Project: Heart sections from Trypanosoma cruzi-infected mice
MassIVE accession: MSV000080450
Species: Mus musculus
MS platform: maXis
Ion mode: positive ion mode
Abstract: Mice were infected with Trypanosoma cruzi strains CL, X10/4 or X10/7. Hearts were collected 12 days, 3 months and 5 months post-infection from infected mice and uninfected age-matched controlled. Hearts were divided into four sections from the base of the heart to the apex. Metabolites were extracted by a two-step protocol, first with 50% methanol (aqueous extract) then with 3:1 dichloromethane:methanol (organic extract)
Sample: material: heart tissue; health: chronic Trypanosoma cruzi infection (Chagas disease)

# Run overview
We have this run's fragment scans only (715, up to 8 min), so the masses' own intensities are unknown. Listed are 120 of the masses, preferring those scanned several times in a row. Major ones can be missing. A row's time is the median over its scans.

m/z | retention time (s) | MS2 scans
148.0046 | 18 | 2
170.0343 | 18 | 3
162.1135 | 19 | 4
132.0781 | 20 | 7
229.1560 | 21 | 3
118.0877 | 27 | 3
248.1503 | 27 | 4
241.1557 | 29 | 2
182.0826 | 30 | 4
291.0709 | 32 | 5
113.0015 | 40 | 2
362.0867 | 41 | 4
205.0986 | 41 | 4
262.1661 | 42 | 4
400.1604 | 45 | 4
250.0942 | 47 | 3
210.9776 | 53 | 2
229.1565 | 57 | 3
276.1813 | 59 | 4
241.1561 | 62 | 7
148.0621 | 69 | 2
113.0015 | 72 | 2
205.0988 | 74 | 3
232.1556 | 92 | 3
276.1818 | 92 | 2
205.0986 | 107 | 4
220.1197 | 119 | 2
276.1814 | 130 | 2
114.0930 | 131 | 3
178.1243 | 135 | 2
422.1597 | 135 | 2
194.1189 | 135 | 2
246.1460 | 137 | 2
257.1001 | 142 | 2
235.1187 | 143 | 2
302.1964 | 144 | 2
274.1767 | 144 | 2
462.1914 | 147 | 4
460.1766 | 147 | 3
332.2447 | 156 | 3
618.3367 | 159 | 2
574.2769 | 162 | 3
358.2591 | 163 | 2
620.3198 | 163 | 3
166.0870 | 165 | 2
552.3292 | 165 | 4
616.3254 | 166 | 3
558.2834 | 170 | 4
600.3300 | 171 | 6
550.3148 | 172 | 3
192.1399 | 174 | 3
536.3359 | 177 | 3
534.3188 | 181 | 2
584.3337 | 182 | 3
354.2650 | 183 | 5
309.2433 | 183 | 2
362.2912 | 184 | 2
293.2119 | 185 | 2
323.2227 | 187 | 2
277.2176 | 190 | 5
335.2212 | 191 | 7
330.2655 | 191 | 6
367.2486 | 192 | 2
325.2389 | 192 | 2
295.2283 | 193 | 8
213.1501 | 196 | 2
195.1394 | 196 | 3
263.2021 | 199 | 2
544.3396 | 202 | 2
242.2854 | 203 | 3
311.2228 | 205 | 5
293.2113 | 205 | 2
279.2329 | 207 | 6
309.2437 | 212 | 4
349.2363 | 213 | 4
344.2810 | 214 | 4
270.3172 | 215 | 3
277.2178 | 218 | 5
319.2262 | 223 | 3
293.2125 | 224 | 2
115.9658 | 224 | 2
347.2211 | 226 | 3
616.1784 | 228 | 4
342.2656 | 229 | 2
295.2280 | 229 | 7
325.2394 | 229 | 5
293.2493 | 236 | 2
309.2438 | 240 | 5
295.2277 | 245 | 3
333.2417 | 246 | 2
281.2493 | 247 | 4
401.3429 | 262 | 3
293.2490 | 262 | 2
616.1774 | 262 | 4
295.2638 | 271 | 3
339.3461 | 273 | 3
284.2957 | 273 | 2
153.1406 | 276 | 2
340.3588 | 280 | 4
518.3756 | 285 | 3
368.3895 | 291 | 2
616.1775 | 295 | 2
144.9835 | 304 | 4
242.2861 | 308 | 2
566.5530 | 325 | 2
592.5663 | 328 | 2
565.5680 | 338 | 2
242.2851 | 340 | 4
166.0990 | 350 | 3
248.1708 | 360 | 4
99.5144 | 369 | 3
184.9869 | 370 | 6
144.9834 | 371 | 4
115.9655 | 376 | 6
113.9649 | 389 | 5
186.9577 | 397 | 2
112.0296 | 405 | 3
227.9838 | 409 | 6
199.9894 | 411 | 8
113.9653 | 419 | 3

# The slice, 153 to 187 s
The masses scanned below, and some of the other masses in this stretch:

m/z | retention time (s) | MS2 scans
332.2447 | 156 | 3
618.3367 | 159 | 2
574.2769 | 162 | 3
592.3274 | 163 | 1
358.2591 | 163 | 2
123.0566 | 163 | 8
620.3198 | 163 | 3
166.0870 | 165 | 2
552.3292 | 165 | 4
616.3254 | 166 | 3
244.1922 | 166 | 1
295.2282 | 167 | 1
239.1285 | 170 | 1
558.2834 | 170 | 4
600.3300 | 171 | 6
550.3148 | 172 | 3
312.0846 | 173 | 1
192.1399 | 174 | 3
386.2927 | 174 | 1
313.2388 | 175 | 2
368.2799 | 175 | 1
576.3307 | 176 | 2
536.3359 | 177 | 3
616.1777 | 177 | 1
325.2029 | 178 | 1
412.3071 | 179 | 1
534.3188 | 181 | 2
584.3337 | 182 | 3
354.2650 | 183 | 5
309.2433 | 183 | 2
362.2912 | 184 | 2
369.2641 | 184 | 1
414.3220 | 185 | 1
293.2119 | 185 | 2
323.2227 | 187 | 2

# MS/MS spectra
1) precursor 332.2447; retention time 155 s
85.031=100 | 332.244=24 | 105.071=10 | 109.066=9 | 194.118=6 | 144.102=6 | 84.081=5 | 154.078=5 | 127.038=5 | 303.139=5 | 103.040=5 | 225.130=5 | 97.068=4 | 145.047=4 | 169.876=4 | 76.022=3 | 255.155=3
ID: Composition C17H34NO5+; not identified further. Likely class: Fatty Acyls.
Peak assignments: m/z 84.081 C5H10N+; m/z 85.031 C4H5O2+; m/z 103.040 C4H7O3+; m/z 105.071 C8H9+; m/z 109.066 C7H9O+; m/z 144.102 C7H14NO2+; m/z 332.244 C17H34NO5+ (precursor)

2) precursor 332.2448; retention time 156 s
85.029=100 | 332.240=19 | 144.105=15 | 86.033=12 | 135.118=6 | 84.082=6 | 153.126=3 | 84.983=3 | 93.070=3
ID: A weak lead: CAR 10:0;O, C17H33NO5, [M+H]+.
Peak assignments: m/z 84.082 C5H10N+; m/z 85.029 C4H5O2+; m/z 135.118 C10H15+; m/z 144.105 C7H14NO2+

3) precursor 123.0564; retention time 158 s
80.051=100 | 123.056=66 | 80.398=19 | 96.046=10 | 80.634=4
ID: Likely Nicotinamide, NC(=O)c1cccnc1 (C6H6N2O, [M+H]+). A better scan would help confirm this.
Possible structures for C6H6N2O [M+H]+ (probability): Nicotinamide, NC(=O)c1cccnc1 (0.83); not listed (0.17)
Peak assignments: m/z 80.051 C5H6N+; m/z 96.046 C5H6NO+; m/z 123.056 C6H7N2O+ (precursor)

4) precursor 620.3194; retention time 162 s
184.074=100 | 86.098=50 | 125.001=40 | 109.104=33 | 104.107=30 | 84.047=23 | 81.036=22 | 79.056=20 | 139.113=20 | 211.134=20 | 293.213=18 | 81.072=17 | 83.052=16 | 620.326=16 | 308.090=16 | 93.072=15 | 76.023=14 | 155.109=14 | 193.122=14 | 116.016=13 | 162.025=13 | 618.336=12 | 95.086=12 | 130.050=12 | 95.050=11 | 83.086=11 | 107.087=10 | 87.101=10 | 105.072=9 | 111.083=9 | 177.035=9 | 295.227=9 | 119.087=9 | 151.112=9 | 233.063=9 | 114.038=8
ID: Best ion formula, uncertain: C27H52NNaO11P+. Another ion of the same compound would help confirm this.
Peak assignments: m/z 79.056 C6H7+; m/z 81.036 C5H5O+; m/z 81.072 C6H9+; m/z 83.052 C5H7O+; m/z 83.086 C6H11+; m/z 86.098 C5H12N+; m/z 93.072 C7H9+; m/z 104.107 C5H14NO+; m/z 105.072 C8H9+; m/z 107.087 C8H11+; m/z 109.104 C8H13+; m/z 111.083 C7H11O+; m/z 119.087 C9H11+; m/z 139.113 C9H15O+; m/z 155.109 C9H15O2+; m/z 620.326 C27H52NNaO11P+ (precursor)

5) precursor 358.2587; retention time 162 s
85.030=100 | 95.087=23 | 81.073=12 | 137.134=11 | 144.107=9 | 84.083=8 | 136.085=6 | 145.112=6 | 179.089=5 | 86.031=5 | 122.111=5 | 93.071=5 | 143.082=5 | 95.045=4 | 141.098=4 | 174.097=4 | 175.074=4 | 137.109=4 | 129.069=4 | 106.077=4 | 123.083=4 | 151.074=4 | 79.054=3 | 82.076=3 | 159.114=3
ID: Composition C19H36NO5+; not identified further.
Peak assignments: m/z 84.083 C5H10N+; m/z 85.030 C4H5O2+; m/z 93.071 C7H9+; m/z 95.087 C7H11+; m/z 137.134 C10H17+; m/z 179.089 C14H11+

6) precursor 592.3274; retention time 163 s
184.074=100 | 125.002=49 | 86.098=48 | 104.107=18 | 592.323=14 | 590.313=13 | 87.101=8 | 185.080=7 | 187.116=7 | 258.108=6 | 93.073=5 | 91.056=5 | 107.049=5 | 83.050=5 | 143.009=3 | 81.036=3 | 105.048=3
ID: Tentatively 2-(prostaglandin H2)-glycero-3-phosphocholine, CCCCCC(O)C=CC1C2CC(OO2)C1CC=CCCCC(=O)OC(CO)COP(=O)([O-])OCC[N+](C)(C)C or a related isomer (C28H50NO10P, [M+H]+).
Possible structures for C28H50NO10P [M+H]+ (probability): 2-(prostaglandin H2)-glycero-3-phosphocholine, CCCCCC(O)C=CC1C2CC(OO2)C1CC=CCCCC(=O)OC(CO)COP(=O)([O-])OCC[N+](C)(C)C (0.15); 2-(prostaglandin E2)-glycero-3-phosphocholine, CCCCCC(O)C=CC1C(O)CC(=O)C1CC=CCCCC(=O)OC(CO)COP(=O)([O-])OCC[N+](C)(C)C (0.12); not listed (0.73)
Peak assignments: m/z 83.050 C5H7O+; m/z 86.098 C5H12N+; m/z 91.056 C7H7+; m/z 93.073 C7H9+; m/z 104.107 C5H14NO+; m/z 107.049 C7H7O+; m/z 125.002 C2H6O4P+; m/z 184.074 C5H15NO4P+

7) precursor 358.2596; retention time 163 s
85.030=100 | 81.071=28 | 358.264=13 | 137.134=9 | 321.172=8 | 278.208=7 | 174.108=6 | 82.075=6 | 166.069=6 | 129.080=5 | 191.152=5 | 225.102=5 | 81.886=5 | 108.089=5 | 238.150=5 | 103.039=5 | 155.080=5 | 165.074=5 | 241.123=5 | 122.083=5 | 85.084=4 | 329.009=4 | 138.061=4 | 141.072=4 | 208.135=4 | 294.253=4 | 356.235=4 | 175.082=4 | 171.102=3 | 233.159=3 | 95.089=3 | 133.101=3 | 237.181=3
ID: Best ion formula, uncertain: C19H36NO5+.
Peak assignments: m/z 81.071 C6H9+; m/z 85.030 C4H5O2+; m/z 103.039 C4H7O3+; m/z 122.083 C4H12NO3+; m/z 137.134 C10H17+; m/z 141.072 C11H9+; m/z 358.264 C19H36NO5+ (precursor)

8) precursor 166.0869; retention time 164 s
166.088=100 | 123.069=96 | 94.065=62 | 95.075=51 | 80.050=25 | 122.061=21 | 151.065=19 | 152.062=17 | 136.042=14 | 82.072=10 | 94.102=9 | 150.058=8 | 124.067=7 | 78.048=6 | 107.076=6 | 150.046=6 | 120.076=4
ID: Likely formula C9H11NO2 ([M+H]+, ion C9H12NO2+). A better scan would help confirm this.
Peak assignments: m/z 80.050 C5H6N+; m/z 94.065 C6H8N+; m/z 122.061 C7H8NO+; m/z 136.042 C7H6NO2+; m/z 150.058 C8H8NO2+; m/z 166.088 C9H12NO2+ (precursor)

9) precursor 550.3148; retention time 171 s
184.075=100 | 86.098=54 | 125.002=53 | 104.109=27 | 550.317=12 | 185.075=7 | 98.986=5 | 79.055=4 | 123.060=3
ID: Composition C26H49NO9P+; not identified further.
Peak assignments: m/z 79.055 C6H7+; m/z 86.098 C5H12N+; m/z 98.986 H4O4P+; m/z 104.109 C5H14NO+; m/z 125.002 C2H6O4P+; m/z 184.075 C5H15NO4P+; m/z 550.317 C26H49NO9P+ (precursor)

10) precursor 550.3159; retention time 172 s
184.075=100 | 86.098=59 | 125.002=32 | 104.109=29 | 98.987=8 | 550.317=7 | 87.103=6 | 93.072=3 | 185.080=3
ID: Composition C26H49NO9P+; not identified further.
Peak assignments: m/z 86.098 C5H12N+; m/z 98.987 H4O4P+; m/z 104.109 C5H14NO+; m/z 125.002 C2H6O4P+; m/z 184.075 C5H15NO4P+; m/z 550.317 C26H49NO9P+ (precursor)

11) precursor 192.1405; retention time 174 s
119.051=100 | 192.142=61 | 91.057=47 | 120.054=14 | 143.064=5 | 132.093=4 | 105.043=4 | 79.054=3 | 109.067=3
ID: Composition C12H18NO+; not identified further.
Peak assignments: m/z 91.057 C7H7+; m/z 119.051 C8H7O+; m/z 192.142 C12H18NO+ (precursor)

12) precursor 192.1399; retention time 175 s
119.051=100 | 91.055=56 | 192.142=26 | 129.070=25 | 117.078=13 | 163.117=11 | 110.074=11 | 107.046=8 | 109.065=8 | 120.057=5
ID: Composition C12H18NO+; not identified further.
Peak assignments: m/z 91.055 C7H7+; m/z 109.065 C7H9O+; m/z 119.051 C8H7O+; m/z 129.070 C10H9+; m/z 192.142 C12H18NO+ (precursor)

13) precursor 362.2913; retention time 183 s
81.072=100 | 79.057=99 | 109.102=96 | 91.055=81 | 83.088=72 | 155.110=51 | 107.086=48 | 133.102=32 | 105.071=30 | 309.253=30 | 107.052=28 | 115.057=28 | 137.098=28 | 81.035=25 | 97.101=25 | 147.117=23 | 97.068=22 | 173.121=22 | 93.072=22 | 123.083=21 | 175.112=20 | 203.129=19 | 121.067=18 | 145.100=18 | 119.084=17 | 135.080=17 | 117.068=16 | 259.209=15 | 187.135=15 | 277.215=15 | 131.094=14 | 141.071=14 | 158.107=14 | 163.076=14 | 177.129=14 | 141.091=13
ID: Composition C19H40NO5+; not identified further.
Peak assignments: m/z 79.057 C6H7+; m/z 81.035 C5H5O+; m/z 81.072 C6H9+; m/z 83.088 C6H11+; m/z 91.055 C7H7+; m/z 93.072 C7H9+; m/z 97.101 C7H13+; m/z 105.071 C8H9+; m/z 107.052 C7H7O+; m/z 107.086 C8H11+; m/z 109.102 C8H13+; m/z 115.057 C9H7+; m/z 121.067 C8H9O+; m/z 123.083 C8H11O+; m/z 133.102 C10H13+; m/z 135.080 C9H11O+; m/z 137.098 C9H13O+; m/z 141.071 C11H9+; m/z 141.091 C8H13O2+; m/z 147.117 C11H15+; m/z 155.110 C9H15O2+; m/z 163.076 C10H11O2+; m/z 175.112 C12H15O+; m/z 177.129 C12H17O+; m/z 187.135 C10H19O3+; m/z 203.129 C10H19O4+; m/z 259.209 C18H27O+

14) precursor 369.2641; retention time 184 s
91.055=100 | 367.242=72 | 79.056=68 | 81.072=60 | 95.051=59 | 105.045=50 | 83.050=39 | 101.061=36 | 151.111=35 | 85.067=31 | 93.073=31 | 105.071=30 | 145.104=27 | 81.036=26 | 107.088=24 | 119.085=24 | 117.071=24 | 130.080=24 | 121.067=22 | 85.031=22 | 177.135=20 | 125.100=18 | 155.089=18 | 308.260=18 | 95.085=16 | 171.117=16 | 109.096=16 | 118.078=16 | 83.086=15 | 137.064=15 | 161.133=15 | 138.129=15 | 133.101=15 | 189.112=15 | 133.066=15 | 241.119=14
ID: Likely formula C21H36O5 ([M+H]+, ion C21H37O5+).
Peak assignments: m/z 79.056 C6H7+; m/z 81.036 C5H5O+; m/z 81.072 C6H9+; m/z 83.050 C5H7O+; m/z 83.086 C6H11+; m/z 85.031 C4H5O2+; m/z 85.067 C5H9O+; m/z 91.055 C7H7+; m/z 93.073 C7H9+; m/z 95.051 C6H7O+; m/z 95.085 C7H11+; m/z 101.061 C5H9O2+; m/z 105.071 C8H9+; m/z 107.088 C8H11+; m/z 117.071 C9H9+; m/z 119.085 C9H11+; m/z 121.067 C8H9O+; m/z 133.066 C9H9O+; m/z 133.101 C10H13+; m/z 145.104 C11H13+; m/z 155.089 C12H11+; m/z 161.133 C12H17+; m/z 171.117 C13H15+

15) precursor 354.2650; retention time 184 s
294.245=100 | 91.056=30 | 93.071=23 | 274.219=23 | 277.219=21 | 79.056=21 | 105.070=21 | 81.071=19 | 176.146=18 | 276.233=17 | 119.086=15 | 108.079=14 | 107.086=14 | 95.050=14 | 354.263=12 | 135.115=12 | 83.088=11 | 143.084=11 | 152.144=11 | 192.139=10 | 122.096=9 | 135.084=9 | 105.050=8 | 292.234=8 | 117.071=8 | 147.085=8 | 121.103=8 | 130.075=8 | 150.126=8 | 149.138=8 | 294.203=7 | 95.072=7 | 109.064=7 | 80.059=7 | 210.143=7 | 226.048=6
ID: Composition C20H36NO4+; not identified further.
Peak assignments: m/z 79.056 C6H7+; m/z 81.071 C6H9+; m/z 83.088 C6H11+; m/z 91.056 C7H7+; m/z 93.071 C7H9+; m/z 95.050 C6H7O+; m/z 105.070 C8H9+; m/z 107.086 C8H11+; m/z 117.071 C9H9+; m/z 119.086 C9H11+; m/z 121.103 C9H13+; m/z 122.096 C8H12N+; m/z 152.144 C10H18N+; m/z 176.146 C12H18N+; m/z 192.139 C12H18NO+; m/z 274.219 C18H28NO+; m/z 276.233 C18H30NO+; m/z 277.219 C18H29O2+; m/z 294.245 C18H32NO2+

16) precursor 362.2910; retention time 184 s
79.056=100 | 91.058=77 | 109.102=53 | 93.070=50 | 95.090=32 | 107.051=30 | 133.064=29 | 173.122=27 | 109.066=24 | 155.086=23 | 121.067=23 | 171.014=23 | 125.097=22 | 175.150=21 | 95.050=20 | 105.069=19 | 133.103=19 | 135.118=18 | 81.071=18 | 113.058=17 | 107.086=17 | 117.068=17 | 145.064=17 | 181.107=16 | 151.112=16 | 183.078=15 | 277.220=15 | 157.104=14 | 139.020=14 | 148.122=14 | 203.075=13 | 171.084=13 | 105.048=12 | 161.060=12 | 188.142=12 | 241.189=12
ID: Best ion formula, uncertain: C19H40NO5+. Another ion of the same compound would help confirm this.
Peak assignments: m/z 79.056 C6H7+; m/z 81.071 C6H9+; m/z 93.070 C7H9+; m/z 95.050 C6H7O+; m/z 105.069 C8H9+; m/z 107.051 C7H7O+; m/z 107.086 C8H11+; m/z 109.066 C7H9O+; m/z 109.102 C8H13+; m/z 121.067 C8H9O+; m/z 125.097 C8H13O+; m/z 133.064 C9H9O+; m/z 133.103 C10H13+; m/z 135.118 C10H15+; m/z 151.112 C10H15O+; m/z 155.086 C12H11+; m/z 157.104 C12H13+; m/z 175.150 C13H19+; m/z 277.220 C18H29O2+

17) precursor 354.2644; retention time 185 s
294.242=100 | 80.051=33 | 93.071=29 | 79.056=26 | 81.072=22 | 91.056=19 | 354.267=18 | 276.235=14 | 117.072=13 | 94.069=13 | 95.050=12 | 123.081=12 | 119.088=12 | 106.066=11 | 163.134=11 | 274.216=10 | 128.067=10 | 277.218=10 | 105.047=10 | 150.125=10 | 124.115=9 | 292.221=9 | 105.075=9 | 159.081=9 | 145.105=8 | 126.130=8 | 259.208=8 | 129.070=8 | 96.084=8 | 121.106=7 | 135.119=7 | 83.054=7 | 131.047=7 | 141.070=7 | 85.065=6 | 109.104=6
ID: Likely formula C20H35NO4 ([M+H]+, ion C20H36NO4+).
Peak assignments: m/z 79.056 C6H7+; m/z 80.051 C5H6N+; m/z 81.072 C6H9+; m/z 85.065 C5H9O+; m/z 91.056 C7H7+; m/z 93.071 C7H9+; m/z 95.050 C6H7O+; m/z 106.066 C7H8N+; m/z 109.104 C8H13+; m/z 117.072 C9H9+; m/z 119.088 C9H11+; m/z 123.081 C8H11O+; m/z 126.130 C8H16N+; m/z 129.070 C10H9+; m/z 135.119 C10H15+; m/z 141.070 C11H9+; m/z 159.081 C11H11O+; m/z 163.134 C8H19O3+; m/z 259.208 C18H27O+; m/z 276.235 C18H30NO+; m/z 277.218 C18H29O2+; m/z 294.242 C18H32NO2+; m/z 354.267 C20H36NO4+ (precursor)

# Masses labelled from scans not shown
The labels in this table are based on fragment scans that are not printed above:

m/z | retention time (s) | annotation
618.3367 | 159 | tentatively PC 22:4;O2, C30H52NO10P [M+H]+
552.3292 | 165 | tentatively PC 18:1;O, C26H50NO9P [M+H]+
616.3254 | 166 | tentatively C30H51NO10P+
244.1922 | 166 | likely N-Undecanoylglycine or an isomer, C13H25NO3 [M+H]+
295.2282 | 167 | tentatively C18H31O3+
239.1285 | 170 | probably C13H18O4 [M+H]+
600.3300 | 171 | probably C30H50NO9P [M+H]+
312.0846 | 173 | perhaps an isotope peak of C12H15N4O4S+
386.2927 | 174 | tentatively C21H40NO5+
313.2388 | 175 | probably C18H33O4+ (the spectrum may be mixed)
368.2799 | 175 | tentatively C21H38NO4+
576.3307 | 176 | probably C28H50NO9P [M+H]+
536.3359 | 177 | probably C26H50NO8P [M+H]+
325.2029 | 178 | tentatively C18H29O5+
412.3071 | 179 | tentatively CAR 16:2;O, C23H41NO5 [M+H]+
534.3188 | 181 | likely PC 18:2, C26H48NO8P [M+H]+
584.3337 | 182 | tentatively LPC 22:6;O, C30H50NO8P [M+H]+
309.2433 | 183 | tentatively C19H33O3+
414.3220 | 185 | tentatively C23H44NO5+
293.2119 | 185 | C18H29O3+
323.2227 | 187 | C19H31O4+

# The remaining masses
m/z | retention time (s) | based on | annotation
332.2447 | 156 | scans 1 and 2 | tentatively CAR 10:0;O, C17H33NO5 [M+H]+
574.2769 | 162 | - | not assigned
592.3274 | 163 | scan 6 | tentatively 2-(prostaglandin H2)-glycero-3-phosphocholine or an isomer, C28H50NO10P [M+H]+
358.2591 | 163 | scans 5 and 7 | C19H36NO5+
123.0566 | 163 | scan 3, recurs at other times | likely Nicotinamide, C6H6N2O [M+H]+ (perhaps background, or a peak's tail)
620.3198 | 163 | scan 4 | tentatively C27H52NNaO11P+
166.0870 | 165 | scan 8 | probably C9H11NO2 [M+H]+
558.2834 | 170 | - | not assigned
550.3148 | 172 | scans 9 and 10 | C26H49NO9P+
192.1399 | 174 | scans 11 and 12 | C12H18NO+
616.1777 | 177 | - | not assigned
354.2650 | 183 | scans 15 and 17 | probably C20H35NO4 [M+H]+
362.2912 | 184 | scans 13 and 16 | C19H40NO5+
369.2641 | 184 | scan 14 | probably C21H36O5 [M+H]+